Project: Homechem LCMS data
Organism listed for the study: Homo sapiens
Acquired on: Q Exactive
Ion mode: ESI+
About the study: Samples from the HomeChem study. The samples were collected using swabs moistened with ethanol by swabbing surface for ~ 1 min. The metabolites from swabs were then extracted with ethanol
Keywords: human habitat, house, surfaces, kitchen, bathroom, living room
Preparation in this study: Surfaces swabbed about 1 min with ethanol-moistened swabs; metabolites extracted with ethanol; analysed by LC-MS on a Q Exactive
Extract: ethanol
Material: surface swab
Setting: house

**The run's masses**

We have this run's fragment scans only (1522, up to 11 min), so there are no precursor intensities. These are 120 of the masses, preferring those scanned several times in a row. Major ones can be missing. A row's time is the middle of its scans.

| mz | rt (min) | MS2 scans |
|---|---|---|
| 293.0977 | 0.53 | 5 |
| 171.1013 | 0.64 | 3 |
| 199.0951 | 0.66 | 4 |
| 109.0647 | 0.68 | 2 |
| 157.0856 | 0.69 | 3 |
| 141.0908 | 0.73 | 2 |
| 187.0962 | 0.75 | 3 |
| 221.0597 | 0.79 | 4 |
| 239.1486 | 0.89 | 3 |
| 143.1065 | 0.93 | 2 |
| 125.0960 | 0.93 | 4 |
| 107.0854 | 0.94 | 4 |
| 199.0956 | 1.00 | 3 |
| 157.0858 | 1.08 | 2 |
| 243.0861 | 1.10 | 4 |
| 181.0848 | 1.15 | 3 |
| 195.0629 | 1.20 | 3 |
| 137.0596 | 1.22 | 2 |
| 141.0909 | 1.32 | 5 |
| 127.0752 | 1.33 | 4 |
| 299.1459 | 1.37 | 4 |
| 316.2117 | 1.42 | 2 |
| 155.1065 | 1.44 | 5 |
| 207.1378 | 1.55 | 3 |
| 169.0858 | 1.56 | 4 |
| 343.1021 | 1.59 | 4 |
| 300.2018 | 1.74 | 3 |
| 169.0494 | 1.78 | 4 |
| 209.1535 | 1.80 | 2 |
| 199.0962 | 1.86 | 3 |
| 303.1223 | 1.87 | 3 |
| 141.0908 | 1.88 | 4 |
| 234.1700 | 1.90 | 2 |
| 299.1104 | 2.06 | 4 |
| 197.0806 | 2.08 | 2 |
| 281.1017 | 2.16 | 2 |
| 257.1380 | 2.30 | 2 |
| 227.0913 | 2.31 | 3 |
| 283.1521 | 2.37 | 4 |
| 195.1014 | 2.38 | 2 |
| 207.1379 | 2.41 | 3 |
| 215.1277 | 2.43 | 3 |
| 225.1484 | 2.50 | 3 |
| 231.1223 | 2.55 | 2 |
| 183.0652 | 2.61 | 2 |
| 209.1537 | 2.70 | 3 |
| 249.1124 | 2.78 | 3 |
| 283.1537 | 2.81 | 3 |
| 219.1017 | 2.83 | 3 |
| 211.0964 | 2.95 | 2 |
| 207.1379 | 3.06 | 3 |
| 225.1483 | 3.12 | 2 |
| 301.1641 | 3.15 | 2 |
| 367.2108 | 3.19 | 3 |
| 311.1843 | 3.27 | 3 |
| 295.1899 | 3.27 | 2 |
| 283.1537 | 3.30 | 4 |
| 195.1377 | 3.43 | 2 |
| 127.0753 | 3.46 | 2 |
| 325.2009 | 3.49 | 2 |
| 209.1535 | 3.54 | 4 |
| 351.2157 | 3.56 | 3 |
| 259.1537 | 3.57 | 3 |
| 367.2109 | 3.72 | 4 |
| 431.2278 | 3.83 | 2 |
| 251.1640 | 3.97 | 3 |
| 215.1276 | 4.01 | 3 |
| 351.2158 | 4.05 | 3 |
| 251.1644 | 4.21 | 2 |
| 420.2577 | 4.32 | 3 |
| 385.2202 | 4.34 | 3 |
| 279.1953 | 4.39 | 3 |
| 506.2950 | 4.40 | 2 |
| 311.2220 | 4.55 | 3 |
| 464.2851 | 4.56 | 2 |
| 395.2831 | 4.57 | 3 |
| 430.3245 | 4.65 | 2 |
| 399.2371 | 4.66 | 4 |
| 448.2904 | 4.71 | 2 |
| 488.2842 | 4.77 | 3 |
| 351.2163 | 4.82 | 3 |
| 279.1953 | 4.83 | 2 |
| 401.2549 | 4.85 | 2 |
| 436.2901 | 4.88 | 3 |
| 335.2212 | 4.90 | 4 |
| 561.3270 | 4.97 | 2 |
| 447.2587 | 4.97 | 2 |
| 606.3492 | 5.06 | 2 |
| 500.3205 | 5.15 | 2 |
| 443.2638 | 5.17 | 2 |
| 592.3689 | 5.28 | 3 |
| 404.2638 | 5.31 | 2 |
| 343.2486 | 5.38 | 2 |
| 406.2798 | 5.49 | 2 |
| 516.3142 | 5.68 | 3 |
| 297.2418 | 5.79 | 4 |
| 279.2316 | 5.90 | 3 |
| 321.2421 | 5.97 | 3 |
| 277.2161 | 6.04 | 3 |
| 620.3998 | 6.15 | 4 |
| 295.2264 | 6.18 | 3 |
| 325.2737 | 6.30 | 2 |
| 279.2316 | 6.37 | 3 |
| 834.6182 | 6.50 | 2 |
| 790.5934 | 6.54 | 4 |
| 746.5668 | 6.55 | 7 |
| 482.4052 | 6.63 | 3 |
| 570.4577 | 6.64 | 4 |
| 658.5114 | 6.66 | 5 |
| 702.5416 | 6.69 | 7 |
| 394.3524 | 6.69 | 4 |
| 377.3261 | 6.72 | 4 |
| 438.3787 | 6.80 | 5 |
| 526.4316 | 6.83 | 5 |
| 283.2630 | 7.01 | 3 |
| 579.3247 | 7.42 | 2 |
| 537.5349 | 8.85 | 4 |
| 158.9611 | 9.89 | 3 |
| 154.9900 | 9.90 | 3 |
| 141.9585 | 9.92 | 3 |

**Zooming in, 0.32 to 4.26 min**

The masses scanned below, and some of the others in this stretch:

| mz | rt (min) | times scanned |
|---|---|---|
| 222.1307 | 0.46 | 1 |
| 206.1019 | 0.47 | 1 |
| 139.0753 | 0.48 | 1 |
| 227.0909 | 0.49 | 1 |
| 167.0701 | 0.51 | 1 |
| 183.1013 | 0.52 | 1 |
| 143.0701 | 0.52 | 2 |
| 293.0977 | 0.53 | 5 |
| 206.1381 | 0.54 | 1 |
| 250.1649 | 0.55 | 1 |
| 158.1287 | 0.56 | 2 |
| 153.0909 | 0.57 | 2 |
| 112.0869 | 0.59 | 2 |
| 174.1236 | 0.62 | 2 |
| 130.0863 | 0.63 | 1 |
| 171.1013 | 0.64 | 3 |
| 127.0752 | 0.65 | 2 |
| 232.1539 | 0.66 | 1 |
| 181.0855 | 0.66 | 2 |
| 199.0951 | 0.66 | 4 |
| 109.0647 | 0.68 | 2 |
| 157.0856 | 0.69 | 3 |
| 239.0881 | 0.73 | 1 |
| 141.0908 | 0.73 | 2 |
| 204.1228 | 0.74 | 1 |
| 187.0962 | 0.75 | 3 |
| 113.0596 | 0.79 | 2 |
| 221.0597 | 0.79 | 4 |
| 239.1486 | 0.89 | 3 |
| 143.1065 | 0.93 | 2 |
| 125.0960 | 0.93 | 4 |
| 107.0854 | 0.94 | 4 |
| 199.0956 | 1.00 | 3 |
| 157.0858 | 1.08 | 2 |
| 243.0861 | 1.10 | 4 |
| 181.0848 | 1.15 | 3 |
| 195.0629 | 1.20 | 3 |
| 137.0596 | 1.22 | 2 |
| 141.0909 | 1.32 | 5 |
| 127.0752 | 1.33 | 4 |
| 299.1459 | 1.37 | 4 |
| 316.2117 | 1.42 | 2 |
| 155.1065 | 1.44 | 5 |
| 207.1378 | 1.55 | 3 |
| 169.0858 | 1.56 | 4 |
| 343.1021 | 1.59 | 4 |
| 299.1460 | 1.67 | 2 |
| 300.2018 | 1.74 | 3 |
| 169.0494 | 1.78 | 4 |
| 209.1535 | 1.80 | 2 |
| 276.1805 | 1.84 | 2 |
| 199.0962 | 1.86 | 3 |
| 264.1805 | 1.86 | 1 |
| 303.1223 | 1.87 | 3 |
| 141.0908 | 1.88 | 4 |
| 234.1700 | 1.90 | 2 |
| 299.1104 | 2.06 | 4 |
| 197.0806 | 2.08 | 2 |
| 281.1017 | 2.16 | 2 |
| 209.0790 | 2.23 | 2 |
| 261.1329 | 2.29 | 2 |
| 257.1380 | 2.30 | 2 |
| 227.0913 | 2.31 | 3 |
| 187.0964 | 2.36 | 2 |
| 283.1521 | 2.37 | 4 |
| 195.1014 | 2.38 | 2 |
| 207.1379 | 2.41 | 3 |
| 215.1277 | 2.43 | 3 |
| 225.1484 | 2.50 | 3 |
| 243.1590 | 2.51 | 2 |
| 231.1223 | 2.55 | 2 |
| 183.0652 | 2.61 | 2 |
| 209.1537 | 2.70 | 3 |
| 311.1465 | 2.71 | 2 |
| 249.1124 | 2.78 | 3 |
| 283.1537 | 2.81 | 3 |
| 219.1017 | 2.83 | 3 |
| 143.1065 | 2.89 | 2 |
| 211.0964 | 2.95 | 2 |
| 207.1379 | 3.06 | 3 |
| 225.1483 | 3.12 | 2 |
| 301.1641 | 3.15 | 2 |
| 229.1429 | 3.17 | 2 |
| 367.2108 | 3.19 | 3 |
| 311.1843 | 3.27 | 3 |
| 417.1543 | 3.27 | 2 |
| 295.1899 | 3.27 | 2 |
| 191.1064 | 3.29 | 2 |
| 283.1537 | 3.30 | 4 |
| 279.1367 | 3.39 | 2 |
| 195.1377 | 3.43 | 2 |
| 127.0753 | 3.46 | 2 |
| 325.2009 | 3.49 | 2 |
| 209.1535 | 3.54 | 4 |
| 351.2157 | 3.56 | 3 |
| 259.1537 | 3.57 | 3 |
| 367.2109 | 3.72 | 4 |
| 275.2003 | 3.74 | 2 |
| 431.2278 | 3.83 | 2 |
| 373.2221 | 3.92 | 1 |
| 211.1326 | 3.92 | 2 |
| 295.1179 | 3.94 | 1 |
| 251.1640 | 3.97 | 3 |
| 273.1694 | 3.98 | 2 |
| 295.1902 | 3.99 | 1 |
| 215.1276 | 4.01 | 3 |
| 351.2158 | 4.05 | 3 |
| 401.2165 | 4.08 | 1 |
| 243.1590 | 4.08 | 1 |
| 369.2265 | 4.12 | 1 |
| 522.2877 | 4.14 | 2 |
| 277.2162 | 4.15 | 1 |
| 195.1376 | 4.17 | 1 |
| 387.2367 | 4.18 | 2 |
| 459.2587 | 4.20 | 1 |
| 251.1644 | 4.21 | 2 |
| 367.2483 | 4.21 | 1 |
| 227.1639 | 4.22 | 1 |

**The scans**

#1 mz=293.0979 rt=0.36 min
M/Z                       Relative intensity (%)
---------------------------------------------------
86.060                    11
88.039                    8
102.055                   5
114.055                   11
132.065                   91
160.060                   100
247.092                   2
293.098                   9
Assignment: Neutral formula C10H16N2O8 ([M+H]+); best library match EDTA, SMILES O=C(O)CN(CCN(CC(=O)O)CC(=O)O)CC(=O)O. Class: Organic acids and derivatives > Carboxylic acids and derivatives.
Assigned peaks:
- 86.060 = C4H8NO+
- 88.039 = C3H6NO2+
- 102.055 = C4H8NO2+
- 114.055 = C5H8NO2+
- 132.065 = C5H10NO3+
- 160.060 = C6H10NO4+ (piece *CCN(CC(=O)O)CC(=O)O)
- 247.092 = C9H15N2O6+ loss of CH2O2
- 293.098 = precursor

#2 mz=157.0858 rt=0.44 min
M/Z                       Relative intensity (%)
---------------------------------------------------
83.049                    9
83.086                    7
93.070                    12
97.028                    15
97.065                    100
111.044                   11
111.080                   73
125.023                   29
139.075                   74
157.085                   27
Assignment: C8H13O3+; most likely C8H12O3 as [M+H]+. No structure assigned. Confidence 0.81.
Assigned peaks:
- 83.049 = C5H7O+ loss of C3H6O2
- 83.086 = C6H11+ loss of C2H2O3
- 93.070 = C7H9+ loss of CH2O2 + H2O
- 97.028 = C5H5O2+ loss of C3H8O
- 97.065 = C6H9O+ loss of C2H4O2
- 111.044 = C6H7O2+ loss of C2H6O
- 111.080 = C7H11O+ loss of CH2O2
- 139.075 = C8H11O2+ loss of H2O
- 157.085 = precursor

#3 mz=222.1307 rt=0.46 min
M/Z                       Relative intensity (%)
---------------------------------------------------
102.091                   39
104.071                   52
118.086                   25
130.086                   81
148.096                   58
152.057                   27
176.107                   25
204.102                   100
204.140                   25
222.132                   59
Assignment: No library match. No formula scored well. Small ions: 148.096 C6H14NO3+.

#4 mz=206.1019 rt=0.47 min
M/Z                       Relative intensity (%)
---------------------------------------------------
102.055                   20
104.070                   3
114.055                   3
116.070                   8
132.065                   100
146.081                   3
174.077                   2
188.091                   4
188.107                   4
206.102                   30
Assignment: Composition C8H16NO5+; not identified further. Confidence 1.00. Class: Carboxylic acids and derivatives.
Assigned peaks:
- 102.055 = C4H8NO2+
- 116.070 = C5H10NO2+ loss of C3H6O3
- 132.065 = C5H10NO3+ loss of C3H6O2
- 188.091 = C8H14NO4+ loss of H2O
- 206.102 = precursor

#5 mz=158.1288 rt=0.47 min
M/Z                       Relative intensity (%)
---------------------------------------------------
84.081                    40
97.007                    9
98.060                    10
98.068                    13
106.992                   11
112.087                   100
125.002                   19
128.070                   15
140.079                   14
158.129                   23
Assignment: Composition C7H16N3O+; not identified further. Confidence 0.98.
Assigned peaks:
- 84.081 = C5H10N+ loss of C2H6N2O
- 98.060 = C5H8NO+ loss of C2H8N2
- 112.087 = C5H10N3+ loss of C2H6O
- 158.129 = precursor

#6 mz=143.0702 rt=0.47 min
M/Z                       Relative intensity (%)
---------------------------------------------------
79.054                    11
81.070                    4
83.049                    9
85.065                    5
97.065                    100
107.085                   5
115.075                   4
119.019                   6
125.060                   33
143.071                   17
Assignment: Composition C7H11O3+; not identified further. Confidence 1.00.
Assigned peaks:
- 79.054 = C6H7+ loss of CH2O2 + H2O
- 81.070 = C6H9+ loss of CH2O3
- 83.049 = C5H7O+ loss of C2H4O2
- 85.065 = C5H9O+ loss of C2H2O2
- 97.065 = C6H9O+ loss of CH2O2
- 125.060 = C7H9O2+ loss of H2O
- 143.071 = precursor

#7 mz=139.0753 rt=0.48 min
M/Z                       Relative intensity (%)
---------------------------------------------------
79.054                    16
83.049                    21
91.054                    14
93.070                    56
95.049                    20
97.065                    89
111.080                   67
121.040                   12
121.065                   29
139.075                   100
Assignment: Composition C8H11O2+; not identified further. Confidence 1.00.
Assigned peaks:
- 79.054 = C6H7+ loss of C2H4O2
- 83.049 = C5H7O+ loss of C3H4O
- 91.054 = C7H7+ loss of CH4O2
- 93.070 = C7H9+ loss of CH2O2
- 95.049 = C6H7O+ loss of C2H4O
- 97.065 = C6H9O+ loss of C2H2O
- 111.080 = C7H11O+ loss of CO
- 121.065 = C8H9O+ loss of H2O
- 139.075 = precursor

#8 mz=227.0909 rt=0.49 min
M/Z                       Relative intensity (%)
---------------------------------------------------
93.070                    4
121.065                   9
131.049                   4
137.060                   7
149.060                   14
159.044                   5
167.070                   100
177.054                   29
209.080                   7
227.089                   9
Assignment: C11H15O5+; most likely C11H14O5 as [M+H]+. No structure assigned. Confidence 0.97.
Assigned peaks:
- 93.070 = C7H9+
- 121.065 = C8H9O+
- 131.049 = C9H7O+
- 137.060 = C8H9O2+ loss of C3H6O3
- 149.060 = C9H9O2+ loss of C2H6O3
- 159.044 = C10H7O2+
- 167.070 = C9H11O3+ loss of C2H4O2
- 177.054 = C10H9O3+
- 209.080 = C11H13O4+ loss of H2O
- 227.089 = precursor

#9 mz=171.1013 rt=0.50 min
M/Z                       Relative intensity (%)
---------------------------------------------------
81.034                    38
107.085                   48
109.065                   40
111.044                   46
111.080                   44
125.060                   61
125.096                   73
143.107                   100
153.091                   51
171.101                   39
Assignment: Composition C9H15O3+; not identified further. Confidence 0.99.
Assigned peaks:
- 81.034 = C5H5O+ loss of C4H10O2
- 107.085 = C8H11+ loss of CH2O2 + H2O
- 109.065 = C7H9O+ loss of C2H6O2
- 111.044 = C6H7O2+ loss of C3H8O
- 111.080 = C7H11O+ loss of C2H4O2
- 125.060 = C7H9O2+ loss of C2H6O
- 143.107 = C8H15O2+ loss of CO
- 153.091 = C9H13O2+ loss of H2O
- 171.101 = precursor

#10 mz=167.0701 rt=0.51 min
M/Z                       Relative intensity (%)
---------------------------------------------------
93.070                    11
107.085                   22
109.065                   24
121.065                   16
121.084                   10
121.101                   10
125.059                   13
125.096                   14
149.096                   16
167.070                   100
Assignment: Composition C9H11O3+; not identified further. Confidence 1.00.
Assigned peaks:
- 93.070 = C7H9+ loss of C2H2O3
- 109.065 = C7H9O+ loss of C2H2O2
- 121.065 = C8H9O+ loss of CH2O2
- 125.059 = C7H9O2+ loss of C2H2O
- 167.070 = precursor

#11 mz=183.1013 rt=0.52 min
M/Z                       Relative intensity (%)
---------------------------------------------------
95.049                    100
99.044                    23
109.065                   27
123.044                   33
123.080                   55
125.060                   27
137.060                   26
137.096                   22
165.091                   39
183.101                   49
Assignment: C10H15O3+; most likely C10H14O3 as [M+H]+. No structure assigned. Confidence 0.84.
Assigned peaks:
- 95.049 = C6H7O+ loss of C4H8O2
- 99.044 = C5H7O2+ loss of C5H8O
- 109.065 = C7H9O+ loss of C3H6O2
- 123.044 = C7H7O2+ loss of C3H8O
- 125.060 = C7H9O2+ loss of C3H6O
- 137.060 = C8H9O2+ loss of C2H6O
- 137.096 = C9H13O+ loss of CH2O2
- 165.091 = C10H13O2+ loss of H2O
- 183.101 = precursor

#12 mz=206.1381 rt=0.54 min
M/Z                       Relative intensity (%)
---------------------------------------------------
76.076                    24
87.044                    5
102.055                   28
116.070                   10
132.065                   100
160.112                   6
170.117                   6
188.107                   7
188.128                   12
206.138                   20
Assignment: Composition C9H20NO4+; not identified further. Confidence 0.99.
Assigned peaks:
- 76.076 = C3H10NO+
- 87.044 = C4H7O2+
- 102.055 = C4H8NO2+
- 116.070 = C5H10NO2+ loss of C4H10O2
- 132.065 = C5H10NO3+ loss of C4H10O
- 170.117 = C9H16NO2+ loss of 2 H2O
- 188.128 = C9H18NO3+ loss of H2O
- 206.138 = precursor

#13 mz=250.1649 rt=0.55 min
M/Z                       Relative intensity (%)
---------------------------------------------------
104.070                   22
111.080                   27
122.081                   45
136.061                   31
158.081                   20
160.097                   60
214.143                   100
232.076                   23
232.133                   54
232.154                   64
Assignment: Composition C11H24NO5+; not identified further. This ion alone may not settle the call. Confidence 0.94.
Assigned peaks:
- 104.070 = C4H10NO2+
- 111.080 = C7H11O+
- 122.081 = C4H12NO3+
- 136.061 = C4H10NO4+
- 160.097 = C7H14NO3+ loss of C4H10O2
- 214.143 = C11H20NO3+ loss of 2 H2O
- 232.154 = C11H22NO4+ loss of H2O

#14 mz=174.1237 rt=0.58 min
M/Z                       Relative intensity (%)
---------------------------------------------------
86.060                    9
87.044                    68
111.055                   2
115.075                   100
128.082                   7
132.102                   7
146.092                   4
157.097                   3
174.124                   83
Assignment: C7H16N3O2+; most likely C7H15N3O2 as [M+H]+. No structure assigned. Confidence 0.99. Class: Carboxylic acids and derivatives.
Assigned peaks:
- 86.060 = C4H8NO+ loss of C3H8N2O
- 87.044 = C4H7O2+ loss of C3H9N3
- 115.075 = C6H11O2+ loss of CH5N3
- 128.082 = C5H10N3O+ loss of C2H6O
- 132.102 = C6H14NO2+ loss of CH2N2
- 146.092 = C5H12N3O2+ loss of C2H4
- 174.124 = precursor
Ranked candidates for C7H15N3O2 [M+H]+:
- ethyl 4-(diaminomethylideneamino)butanoate, CCOC(=O)CCCNC(=N)N (in silico) (0.17)
- none of these (0.83)

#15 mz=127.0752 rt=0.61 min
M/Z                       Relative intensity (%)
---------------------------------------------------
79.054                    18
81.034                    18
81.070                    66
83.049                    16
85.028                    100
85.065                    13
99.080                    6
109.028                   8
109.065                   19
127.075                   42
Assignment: Composition C7H11O2+; not identified further. Confidence 1.00.
Assigned peaks:
- 79.054 = C6H7+ loss of CH4O2
- 81.034 = C5H5O+ loss of C2H6O
- 81.070 = C6H9+ loss of CH2O2
- 83.049 = C5H7O+ loss of C2H4O
- 85.028 = C4H5O2+ loss of C3H6
- 85.065 = C5H9O+ loss of C2H2O
- 99.080 = C6H11O+ loss of CO
- 109.065 = C7H9O+ loss of H2O
- 127.075 = precursor

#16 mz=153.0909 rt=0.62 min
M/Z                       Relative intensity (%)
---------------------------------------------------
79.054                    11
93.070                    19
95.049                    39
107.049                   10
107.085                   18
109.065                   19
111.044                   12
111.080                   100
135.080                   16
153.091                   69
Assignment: Composition C9H13O2+; not identified further. Confidence 1.00.
Assigned peaks:
- 79.054 = C6H7+ loss of C3H6O2
- 93.070 = C7H9+ loss of C2H4O2
- 95.049 = C6H7O+ loss of C3H6O
- 107.049 = C7H7O+ loss of C2H6O
- 107.085 = C8H11+ loss of CH2O2
- 109.065 = C7H9O+ loss of C2H4O
- 111.044 = C6H7O2+ loss of C3H6
- 111.080 = C7H11O+ loss of C2H2O
- 153.091 = precursor

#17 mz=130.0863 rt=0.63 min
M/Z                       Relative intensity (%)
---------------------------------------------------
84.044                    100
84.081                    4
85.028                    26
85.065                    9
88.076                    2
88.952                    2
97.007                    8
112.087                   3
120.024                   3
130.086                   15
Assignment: Composition C6H12NO2+; not identified further. Confidence 1.00.
Assigned peaks:
- 84.044 = C4H6NO+ loss of C2H6O
- 85.028 = C4H5O2+ loss of C2H7N
- 85.065 = C5H9O+ loss of CH3NO
- 130.086 = precursor

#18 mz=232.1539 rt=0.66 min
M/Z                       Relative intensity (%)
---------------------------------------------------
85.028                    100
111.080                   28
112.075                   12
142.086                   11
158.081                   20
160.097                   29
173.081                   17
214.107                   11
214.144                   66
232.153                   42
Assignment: Composition C11H22NO4+; not identified further. Confidence 0.98. Class: Fatty Acyls.
Assigned peaks:
- 85.028 = C4H5O2+
- 111.080 = C7H11O+
- 112.075 = C6H10NO+
- 142.086 = C7H12NO2+ loss of C4H10O2
- 158.081 = C7H12NO3+ loss of C4H10O
- 160.097 = C7H14NO3+ loss of C4H8O
- 173.081 = C8H13O4+ loss of C3H9N
- 214.144 = C11H20NO3+ loss of H2O
- 232.153 = precursor

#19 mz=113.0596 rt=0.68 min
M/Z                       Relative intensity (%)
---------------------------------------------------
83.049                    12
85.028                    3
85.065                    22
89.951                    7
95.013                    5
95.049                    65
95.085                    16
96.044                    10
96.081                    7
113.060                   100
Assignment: C6H9O2+; most likely C6H8O2 as [M+H]+. No structure assigned. Confidence 0.91.
Assigned peaks:
- 83.049 = C5H7O+ loss of CH2O
- 85.028 = C4H5O2+ loss of C2H4
- 85.065 = C5H9O+ loss of CO
- 95.049 = C6H7O+ loss of H2O
- 113.060 = precursor
Ranked candidates for C6H8O2 [M+H]+:
- 3-Methyl-1,2-cyclopentanedione, CC1CCC(=O)C1=O (0.12)
- 4-methyl-2-oxopent-3-enal, CC(C)=CC(=O)C=O (0.06)
- 2-methylpent-2-enedial, CC(C=O)=CCC=O (0.03)
- none of these (0.79)

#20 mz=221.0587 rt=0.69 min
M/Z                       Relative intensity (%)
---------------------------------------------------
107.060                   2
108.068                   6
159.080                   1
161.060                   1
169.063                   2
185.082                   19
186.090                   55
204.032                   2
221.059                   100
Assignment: Composition C10H10ClN4+; not identified further. Confidence 1.00.
Assigned peaks:
- 108.068 = C6H8N2+•
- 185.082 = C10H9N4+ loss of HCl
- 186.090 = C10H10N4+•
- 221.059 = precursor

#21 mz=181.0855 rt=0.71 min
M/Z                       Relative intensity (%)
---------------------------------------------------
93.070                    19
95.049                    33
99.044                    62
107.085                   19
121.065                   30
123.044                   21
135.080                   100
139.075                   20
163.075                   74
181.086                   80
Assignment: Composition C10H13O3+; not identified further. Confidence 1.00.
Assigned peaks:
- 93.070 = C7H9+ loss of C3H4O3
- 95.049 = C6H7O+ loss of C4H6O2
- 99.044 = C5H7O2+ loss of C5H6O
- 107.085 = C8H11+ loss of C2H2O3
- 121.065 = C8H9O+ loss of C2H4O2
- 123.044 = C7H7O2+ loss of C3H6O
- 139.075 = C8H11O2+ loss of C2H2O
- 163.075 = C10H11O2+ loss of H2O
- 181.086 = precursor

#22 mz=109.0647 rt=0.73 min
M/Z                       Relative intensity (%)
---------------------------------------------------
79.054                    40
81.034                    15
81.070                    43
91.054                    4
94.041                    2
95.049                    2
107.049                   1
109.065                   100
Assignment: Composition C7H9O+; not identified further. Confidence 1.00.
Assigned peaks:
- 79.054 = C6H7+ loss of CH2O
- 81.034 = C5H5O+ loss of C2H4
- 81.070 = C6H9+ loss of CO
- 91.054 = C7H7+ loss of H2O
- 95.049 = C6H7O+ loss of CH2
- 109.065 = precursor

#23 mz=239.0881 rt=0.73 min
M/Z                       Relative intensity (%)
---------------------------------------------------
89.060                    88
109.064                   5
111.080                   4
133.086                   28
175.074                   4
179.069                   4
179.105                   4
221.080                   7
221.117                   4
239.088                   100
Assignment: C10H16NaO5+; most likely C10H16O5 as [M+Na]+. No structure assigned. Confidence 0.92.
Assigned peaks:
- 89.060 = C4H9O2+
- 109.064 = C7H9O+
- 111.080 = C7H11O+
- 133.086 = C6H13O3+
- 179.069 = C10H11O3+
- 239.088 = precursor

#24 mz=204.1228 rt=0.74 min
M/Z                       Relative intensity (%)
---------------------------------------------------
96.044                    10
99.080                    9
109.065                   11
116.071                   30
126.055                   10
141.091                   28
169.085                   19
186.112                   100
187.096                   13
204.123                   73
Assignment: Composition C9H18NO4+; not identified further. Confidence 0.99.
Assigned peaks:
- 96.044 = C5H6NO+
- 99.080 = C6H11O+
- 109.065 = C7H9O+
- 116.071 = C5H10NO2+ loss of C4H8O2
- 126.055 = C6H8NO2+
- 141.091 = C8H13O2+ loss of CH5NO2
- 169.085 = C9H13O3+ loss of H2O + NH3
- 186.112 = C9H16NO3+ loss of H2O
- 187.096 = C9H15O4+ loss of NH3
- 204.123 = precursor

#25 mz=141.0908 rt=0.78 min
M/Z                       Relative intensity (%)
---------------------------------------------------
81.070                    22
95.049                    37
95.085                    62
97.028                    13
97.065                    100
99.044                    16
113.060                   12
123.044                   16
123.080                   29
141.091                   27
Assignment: Composition C8H13O2+; not identified further. Confidence 1.00.
Assigned peaks:
- 81.070 = C6H9+ loss of C2H4O2
- 95.049 = C6H7O+ loss of C2H6O
- 95.085 = C7H11+ loss of CH2O2
- 97.028 = C5H5O2+ loss of C3H8
- 97.065 = C6H9O+ loss of C2H4O
- 99.044 = C5H7O2+ loss of C3H6
- 113.060 = C6H9O2+ loss of C2H4
- 141.091 = precursor

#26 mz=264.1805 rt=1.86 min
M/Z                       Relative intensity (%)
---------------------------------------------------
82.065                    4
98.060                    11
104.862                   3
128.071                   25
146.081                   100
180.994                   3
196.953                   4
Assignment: Ion formula probably C12H26NO5+. Confidence 0.57.
Assigned peaks:
- 82.065 = C5H8N+
- 98.060 = C5H8NO+
- 128.071 = C6H10NO2+
- 146.081 = C6H12NO3+

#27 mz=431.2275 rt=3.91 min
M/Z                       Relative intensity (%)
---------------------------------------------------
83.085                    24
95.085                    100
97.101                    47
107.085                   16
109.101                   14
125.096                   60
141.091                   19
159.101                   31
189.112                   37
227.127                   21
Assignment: Composition C21H35O9+; not identified further. Confidence 0.94.
Assigned peaks:
- 83.085 = C6H11+
- 95.085 = C7H11+
- 97.101 = C7H13+
- 107.085 = C8H11+
- 109.101 = C8H13+
- 141.091 = C8H13O2+
- 159.101 = C8H15O3+
- 189.112 = C9H17O4+
- 227.127 = C12H19O4+

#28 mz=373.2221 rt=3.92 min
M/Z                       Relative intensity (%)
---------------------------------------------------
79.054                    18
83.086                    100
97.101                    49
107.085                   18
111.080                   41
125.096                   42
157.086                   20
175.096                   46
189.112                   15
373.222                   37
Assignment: Ion formula probably C19H33O7+. Confidence 0.88.
Assigned peaks:
- 79.054 = C6H7+
- 83.086 = C6H11+
- 97.101 = C7H13+
- 107.085 = C8H11+
- 111.080 = C7H11O+
- 157.086 = C8H13O3+
- 175.096 = C8H15O4+
- 189.112 = C9H17O4+
- 373.222 = precursor

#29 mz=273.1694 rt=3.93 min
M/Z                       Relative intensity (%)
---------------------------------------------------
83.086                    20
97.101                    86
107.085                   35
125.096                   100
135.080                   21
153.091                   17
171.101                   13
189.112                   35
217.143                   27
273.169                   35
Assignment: C14H25O5+; most likely C14H24O5 as [M+H]+. No structure assigned. Confidence 0.84.
Assigned peaks:
- 83.086 = C6H11+
- 97.101 = C7H13+
- 107.085 = C8H11+
- 153.091 = C9H13O2+
- 171.101 = C9H15O3+
- 189.112 = C9H17O4+ loss of C5H8O
- 217.143 = C11H21O4+ loss of C3H4O
- 273.169 = precursor

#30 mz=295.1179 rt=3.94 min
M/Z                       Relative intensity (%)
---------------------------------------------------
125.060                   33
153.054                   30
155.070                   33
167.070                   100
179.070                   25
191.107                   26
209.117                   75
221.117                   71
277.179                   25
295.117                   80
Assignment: Ion formula probably C15H19O6+. Confidence 0.79.
Assigned peaks:
- 125.060 = C7H9O2+
- 153.054 = C8H9O3+
- 155.070 = C8H11O3+
- 167.070 = C9H11O3+
- 179.070 = C10H11O3+
- 191.107 = C12H15O2+
- 209.117 = C12H17O3+ loss of C3H2O3
- 221.117 = C13H17O3+ loss of C2H2O3
- 295.117 = precursor
Ranked candidates for C15H18O6 [M+H]+:
- Tutin, C=C(C)C1C2OC(=O)C1C1(O)C3OC3C3(CO3)C1(C)C2O (0.12)
- Corianin, C=C(C)C1C2OC(=O)C1C1(O)C3OC3C3(O)COC2C31C (0.04)
- none of these (0.84)

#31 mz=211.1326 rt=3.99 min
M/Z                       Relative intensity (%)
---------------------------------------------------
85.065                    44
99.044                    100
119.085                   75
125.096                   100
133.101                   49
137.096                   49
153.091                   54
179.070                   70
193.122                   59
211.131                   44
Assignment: Composition C12H19O3+; not identified further. Confidence 1.00.
Assigned peaks:
- 85.065 = C5H9O+
- 99.044 = C5H7O2+
- 119.085 = C9H11+ loss of C3H8O3
- 133.101 = C10H13+ loss of C2H6O3
- 137.096 = C9H13O+ loss of C3H6O2
- 153.091 = C9H13O2+ loss of C3H6O
- 193.122 = C12H17O2+ loss of H2O
- 211.131 = precursor

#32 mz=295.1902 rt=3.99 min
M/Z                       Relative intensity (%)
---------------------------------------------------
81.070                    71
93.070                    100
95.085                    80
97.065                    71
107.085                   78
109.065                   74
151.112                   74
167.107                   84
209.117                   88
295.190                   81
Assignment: Composition C17H27O4+; not identified further. Confidence 0.99.
Assigned peaks:
- 81.070 = C6H9+
- 93.070 = C7H9+
- 95.085 = C7H11+
- 97.065 = C6H9O+
- 107.085 = C8H11+
- 109.065 = C7H9O+
- 151.112 = C10H15O+
- 167.107 = C10H15O2+
- 209.117 = C12H17O3+ loss of C5H10O
- 295.190 = precursor

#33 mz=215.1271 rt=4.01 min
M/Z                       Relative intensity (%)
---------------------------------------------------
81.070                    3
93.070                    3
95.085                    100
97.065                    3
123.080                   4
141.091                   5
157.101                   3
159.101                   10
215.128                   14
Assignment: C11H19O4+; most likely C11H18O4 as [M+H]+. No structure assigned. Confidence 0.90.
Assigned peaks:
- 95.085 = C7H11+
- 141.091 = C8H13O2+ loss of C3H6O2
- 159.101 = C8H15O3+ loss of C3H4O
- 215.128 = precursor

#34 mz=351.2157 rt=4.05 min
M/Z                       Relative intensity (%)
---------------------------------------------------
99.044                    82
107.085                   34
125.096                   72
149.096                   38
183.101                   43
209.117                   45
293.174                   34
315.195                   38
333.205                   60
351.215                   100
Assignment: Composition C20H31O5+; not identified further. Confidence 1.00.
Assigned peaks:
- 99.044 = C5H7O2+
- 107.085 = C8H11+
- 149.096 = C10H13O+
- 183.101 = C10H15O3+
- 209.117 = C12H17O3+
- 293.174 = C17H25O4+ loss of C3H6O
- 315.195 = C20H27O3+ loss of 2 H2O
- 333.205 = C20H29O4+ loss of H2O
- 351.215 = precursor

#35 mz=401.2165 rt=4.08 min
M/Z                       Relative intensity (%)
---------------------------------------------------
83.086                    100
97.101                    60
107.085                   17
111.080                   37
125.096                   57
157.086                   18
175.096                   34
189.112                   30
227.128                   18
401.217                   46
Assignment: Ion formula probably C20H33O8+. Confidence 0.70.
Assigned peaks:
- 83.086 = C6H11+
- 97.101 = C7H13+
- 107.085 = C8H11+
- 111.080 = C7H11O+
- 157.086 = C8H13O3+
- 175.096 = C8H15O4+
- 189.112 = C9H17O4+
- 227.128 = C12H19O4+
- 401.217 = precursor

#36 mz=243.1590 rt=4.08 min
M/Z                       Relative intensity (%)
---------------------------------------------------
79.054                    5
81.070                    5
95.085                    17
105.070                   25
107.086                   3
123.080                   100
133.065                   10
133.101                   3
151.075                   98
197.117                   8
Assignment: C13H23O4+; most likely C13H22O4 as [M+H]+. No structure assigned. Confidence 0.92.
Assigned peaks:
- 79.054 = C6H7+
- 81.070 = C6H9+
- 95.085 = C7H11+
- 105.070 = C8H9+
- 133.065 = C9H9O+
- 197.117 = C11H17O3+ loss of C2H6O

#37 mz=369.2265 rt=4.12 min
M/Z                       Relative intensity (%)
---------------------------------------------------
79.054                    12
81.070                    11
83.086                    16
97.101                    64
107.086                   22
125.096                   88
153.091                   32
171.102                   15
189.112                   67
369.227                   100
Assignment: Composition C20H33O6+; not identified further. Confidence 1.00.
Assigned peaks:
- 79.054 = C6H7+
- 81.070 = C6H9+
- 83.086 = C6H11+
- 97.101 = C7H13+
- 107.086 = C8H11+
- 153.091 = C9H13O2+
- 171.102 = C9H15O3+
- 189.112 = C9H17O4+
- 369.227 = precursor

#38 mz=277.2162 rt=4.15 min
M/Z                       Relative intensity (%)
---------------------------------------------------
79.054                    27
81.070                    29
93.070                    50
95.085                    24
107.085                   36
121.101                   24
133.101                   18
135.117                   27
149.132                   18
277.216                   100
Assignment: Composition C18H29O2+; not identified further. Confidence 1.00.
Assigned peaks:
- 79.054 = C6H7+
- 81.070 = C6H9+
- 93.070 = C7H9+
- 95.085 = C7H11+
- 107.085 = C8H11+
- 133.101 = C10H13+
- 135.117 = C10H15+
- 149.132 = C11H17+
- 277.216 = precursor

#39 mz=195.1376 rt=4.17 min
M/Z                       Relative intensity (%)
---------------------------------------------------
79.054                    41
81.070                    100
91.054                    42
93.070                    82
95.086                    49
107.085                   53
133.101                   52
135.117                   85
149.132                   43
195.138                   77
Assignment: Composition C12H19O2+; not identified further. Confidence 1.00.
Assigned peaks:
- 79.054 = C6H7+
- 81.070 = C6H9+
- 91.054 = C7H7+
- 93.070 = C7H9+
- 95.086 = C7H11+
- 107.085 = C8H11+ loss of C4H8O2
- 133.101 = C10H13+ loss of C2H6O2
- 135.117 = C10H15+ loss of C2H4O2
- 149.132 = C11H17+ loss of CH2O2
- 195.138 = precursor

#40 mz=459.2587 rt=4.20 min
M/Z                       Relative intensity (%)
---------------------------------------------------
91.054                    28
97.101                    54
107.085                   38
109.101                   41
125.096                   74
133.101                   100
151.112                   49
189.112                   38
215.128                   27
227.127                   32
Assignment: Ion formula probably C23H39O9+. Confidence 0.83.
Assigned peaks:
- 91.054 = C7H7+
- 97.101 = C7H13+
- 107.085 = C8H11+
- 109.101 = C8H13+
- 133.101 = C10H13+
- 151.112 = C10H15O+
- 189.112 = C9H17O4+
- 215.128 = C11H19O4+
- 227.127 = C12H19O4+

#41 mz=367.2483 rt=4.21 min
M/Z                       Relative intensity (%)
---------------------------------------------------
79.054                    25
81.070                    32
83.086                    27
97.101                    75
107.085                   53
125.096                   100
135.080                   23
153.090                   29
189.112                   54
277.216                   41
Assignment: C21H35O5+; most likely C21H34O5 as [M+H]+. No structure assigned. Confidence 0.81.
Assigned peaks:
- 79.054 = C6H7+
- 81.070 = C6H9+
- 83.086 = C6H11+
- 97.101 = C7H13+
- 107.085 = C8H11+
- 153.090 = C9H13O2+
- 189.112 = C9H17O4+
- 277.216 = C18H29O2+ loss of C3H6O3

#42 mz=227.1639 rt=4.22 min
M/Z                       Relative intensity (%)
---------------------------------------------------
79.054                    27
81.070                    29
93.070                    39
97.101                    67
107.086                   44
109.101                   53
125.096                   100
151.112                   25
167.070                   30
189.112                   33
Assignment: Composition C13H23O3+; not identified further. Confidence 1.00.
Assigned peaks:
- 79.054 = C6H7+
- 81.070 = C6H9+
- 93.070 = C7H9+
- 97.101 = C7H13+
- 107.086 = C8H11+
- 109.101 = C8H13+
- 151.112 = C10H15O+ loss of C3H8O2

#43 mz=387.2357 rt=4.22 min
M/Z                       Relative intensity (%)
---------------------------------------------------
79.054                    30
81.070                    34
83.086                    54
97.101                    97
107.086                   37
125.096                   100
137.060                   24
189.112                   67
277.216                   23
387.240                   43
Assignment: C20H35O7+; most likely C20H34O7 as [M+H]+. No structure assigned. Confidence 0.91.
Assigned peaks:
- 79.054 = C6H7+
- 81.070 = C6H9+
- 83.086 = C6H11+
- 97.101 = C7H13+
- 107.086 = C8H11+
- 137.060 = C8H9O2+
- 189.112 = C9H17O4+
- 277.216 = C18H29O2+
- 387.240 = precursor
Ranked candidates for C20H34O7 [M+H]+:
- CCOC(=O)CCCCCCCC(=O)OC(=O)CCCCCCCC(=O)O (in silico) (0.14)
- none of these (0.86)

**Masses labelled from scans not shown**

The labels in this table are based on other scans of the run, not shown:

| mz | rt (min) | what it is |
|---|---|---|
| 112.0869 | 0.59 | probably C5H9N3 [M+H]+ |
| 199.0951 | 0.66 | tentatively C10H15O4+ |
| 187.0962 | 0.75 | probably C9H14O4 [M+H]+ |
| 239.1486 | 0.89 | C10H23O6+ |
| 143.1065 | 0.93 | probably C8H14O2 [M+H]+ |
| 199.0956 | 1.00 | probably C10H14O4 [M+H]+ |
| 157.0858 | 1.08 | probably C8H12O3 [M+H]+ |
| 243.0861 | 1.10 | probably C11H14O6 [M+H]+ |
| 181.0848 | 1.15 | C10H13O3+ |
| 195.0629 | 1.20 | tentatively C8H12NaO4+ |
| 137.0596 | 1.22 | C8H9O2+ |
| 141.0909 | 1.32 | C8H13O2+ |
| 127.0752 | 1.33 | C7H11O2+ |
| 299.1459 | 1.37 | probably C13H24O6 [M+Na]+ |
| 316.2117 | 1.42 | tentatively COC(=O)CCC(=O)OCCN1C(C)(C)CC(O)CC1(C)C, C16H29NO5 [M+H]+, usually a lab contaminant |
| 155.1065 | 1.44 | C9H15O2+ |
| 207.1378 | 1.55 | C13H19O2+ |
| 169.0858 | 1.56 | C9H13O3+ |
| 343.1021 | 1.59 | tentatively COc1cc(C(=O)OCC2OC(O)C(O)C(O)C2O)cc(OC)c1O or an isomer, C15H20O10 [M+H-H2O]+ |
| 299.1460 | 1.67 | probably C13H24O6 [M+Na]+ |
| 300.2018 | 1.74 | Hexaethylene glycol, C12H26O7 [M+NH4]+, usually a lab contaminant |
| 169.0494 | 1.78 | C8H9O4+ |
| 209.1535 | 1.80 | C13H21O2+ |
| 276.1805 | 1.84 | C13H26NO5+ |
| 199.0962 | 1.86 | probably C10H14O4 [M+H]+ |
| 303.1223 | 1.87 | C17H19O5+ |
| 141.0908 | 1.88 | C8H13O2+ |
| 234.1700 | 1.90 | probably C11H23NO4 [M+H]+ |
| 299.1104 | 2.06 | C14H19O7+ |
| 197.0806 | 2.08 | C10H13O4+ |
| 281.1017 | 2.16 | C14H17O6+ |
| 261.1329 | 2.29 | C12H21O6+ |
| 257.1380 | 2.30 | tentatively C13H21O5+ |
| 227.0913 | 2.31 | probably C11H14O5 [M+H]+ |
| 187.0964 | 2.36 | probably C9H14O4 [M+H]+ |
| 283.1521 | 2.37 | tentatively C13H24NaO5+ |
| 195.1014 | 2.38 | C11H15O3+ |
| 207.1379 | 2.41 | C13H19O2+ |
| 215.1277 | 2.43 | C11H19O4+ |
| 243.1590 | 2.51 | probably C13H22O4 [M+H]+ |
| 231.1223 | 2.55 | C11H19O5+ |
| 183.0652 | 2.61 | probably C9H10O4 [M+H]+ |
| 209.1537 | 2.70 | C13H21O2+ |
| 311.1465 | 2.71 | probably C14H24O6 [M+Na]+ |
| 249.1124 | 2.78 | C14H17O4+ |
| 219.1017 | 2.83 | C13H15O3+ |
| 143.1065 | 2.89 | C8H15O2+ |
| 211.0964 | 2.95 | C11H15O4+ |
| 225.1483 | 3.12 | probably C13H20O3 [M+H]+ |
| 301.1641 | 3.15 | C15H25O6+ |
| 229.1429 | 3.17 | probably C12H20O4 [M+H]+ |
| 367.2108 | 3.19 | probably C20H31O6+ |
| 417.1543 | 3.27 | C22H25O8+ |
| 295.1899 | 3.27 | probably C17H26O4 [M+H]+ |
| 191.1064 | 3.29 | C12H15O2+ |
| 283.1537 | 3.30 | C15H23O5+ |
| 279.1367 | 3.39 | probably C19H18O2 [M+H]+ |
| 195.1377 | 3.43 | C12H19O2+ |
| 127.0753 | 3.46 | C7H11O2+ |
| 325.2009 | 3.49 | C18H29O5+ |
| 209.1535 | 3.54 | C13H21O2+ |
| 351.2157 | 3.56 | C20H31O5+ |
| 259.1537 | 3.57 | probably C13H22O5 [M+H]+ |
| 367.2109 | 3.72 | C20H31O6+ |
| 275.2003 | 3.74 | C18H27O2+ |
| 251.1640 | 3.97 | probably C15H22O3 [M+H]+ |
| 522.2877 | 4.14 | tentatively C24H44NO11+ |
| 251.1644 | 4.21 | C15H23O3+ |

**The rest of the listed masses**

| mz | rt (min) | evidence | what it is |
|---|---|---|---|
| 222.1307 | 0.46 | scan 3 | unknown |
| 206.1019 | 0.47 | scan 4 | C8H16NO5+ |
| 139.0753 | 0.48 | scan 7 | C8H11O2+ |
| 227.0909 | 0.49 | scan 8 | probably C11H14O5 [M+H]+ |
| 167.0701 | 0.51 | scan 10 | C9H11O3+ |
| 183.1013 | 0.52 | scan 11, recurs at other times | probably C10H14O3 [M+H]+ (perhaps background, or a peak's tail) |
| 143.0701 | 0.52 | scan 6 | C7H11O3+ |
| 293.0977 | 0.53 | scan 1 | putatively EDTA, C10H16N2O8 [M+H]+, usually a lab contaminant |
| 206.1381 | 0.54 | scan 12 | C9H20NO4+ |
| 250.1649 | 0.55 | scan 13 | probably C11H24NO5+ |
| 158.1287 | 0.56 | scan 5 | C7H16N3O+ |
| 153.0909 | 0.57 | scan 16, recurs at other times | C9H13O2+ (perhaps background, or a peak's tail) |
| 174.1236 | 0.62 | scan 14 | probably C7H15N3O2 [M+H]+ |
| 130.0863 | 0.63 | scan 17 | C6H12NO2+ |
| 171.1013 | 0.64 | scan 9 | C9H15O3+ |
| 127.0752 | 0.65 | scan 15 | C7H11O2+ |
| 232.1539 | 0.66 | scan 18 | C11H22NO4+ |
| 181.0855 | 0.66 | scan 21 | C10H13O3+ |
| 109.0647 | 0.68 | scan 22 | C7H9O+ |
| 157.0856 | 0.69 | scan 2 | probably C8H12O3 [M+H]+ |
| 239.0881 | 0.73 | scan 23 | probably C10H16O5 [M+Na]+ |
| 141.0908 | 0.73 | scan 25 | C8H13O2+ |
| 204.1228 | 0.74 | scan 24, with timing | probably [M+NH4]+ of the molecule that gives 187.0962 (C9H14O4) |
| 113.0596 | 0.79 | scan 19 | probably C6H8O2 [M+H]+ |
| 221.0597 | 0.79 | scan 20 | C10H10ClN4+ |
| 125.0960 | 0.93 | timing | probably [M+H-H2O]+ of the molecule that gives 143.1065 (C8H14O2) |
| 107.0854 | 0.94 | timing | probably [M+H-2H2O]+ of the molecule that gives 143.1065 (C8H14O2) |
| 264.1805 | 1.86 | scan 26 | tentatively C12H26NO5+ |
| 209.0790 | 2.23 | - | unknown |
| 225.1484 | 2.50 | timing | probably [M+H-H2O]+ of the molecule that gives 243.1590 (C13H22O4) |
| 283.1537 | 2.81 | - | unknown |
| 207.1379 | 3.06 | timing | probably [M+H-H2O]+ of the molecule that gives 225.1483 (C13H20O3) |
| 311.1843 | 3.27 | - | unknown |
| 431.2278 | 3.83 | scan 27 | C21H35O9+ |
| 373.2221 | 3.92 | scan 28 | tentatively C19H33O7+ |
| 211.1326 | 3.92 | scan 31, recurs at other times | C12H19O3+ (perhaps background, or a peak's tail) |
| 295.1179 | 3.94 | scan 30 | tentatively C15H19O6+ |
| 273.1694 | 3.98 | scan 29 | probably C14H24O5 [M+H]+ |
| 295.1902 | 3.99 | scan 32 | C17H27O4+ |
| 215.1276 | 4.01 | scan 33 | probably C11H18O4 [M+H]+ |
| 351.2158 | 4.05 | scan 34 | C20H31O5+ |
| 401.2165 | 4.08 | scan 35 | tentatively C20H33O8+ |
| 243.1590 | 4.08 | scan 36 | probably C13H22O4 [M+H]+ |
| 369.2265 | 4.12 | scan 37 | C20H33O6+ |
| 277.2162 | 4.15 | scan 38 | C18H29O2+ |
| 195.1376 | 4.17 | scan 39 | C12H19O2+ |
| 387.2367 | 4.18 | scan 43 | probably C20H34O7 [M+H]+ |
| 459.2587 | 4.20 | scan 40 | tentatively C23H39O9+ |
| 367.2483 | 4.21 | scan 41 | probably C21H34O5 [M+H]+ |
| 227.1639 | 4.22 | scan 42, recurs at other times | C13H23O3+ (perhaps background, or a peak's tail) |

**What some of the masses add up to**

- At 0.75 min, 2 masses probably come from one molecule, C9H14O4: 187.0962 [M+H]+ and 204.1228 [M+NH4]+.
- At 0.93 min, 3 masses probably come from one molecule, C8H14O2: 143.1065 [M+H]+, 125.0960 [M+H-H2O]+ and 107.0854 [M+H-2H2O]+.
- At 2.51 min, 2 masses probably come from one molecule, C13H22O4: 243.1590 [M+H]+ and 225.1484 [M+H-H2O]+.
- At 3.12 min, 2 masses probably come from one molecule, C13H20O3: 225.1483 [M+H]+ and 207.1379 [M+H-H2O]+.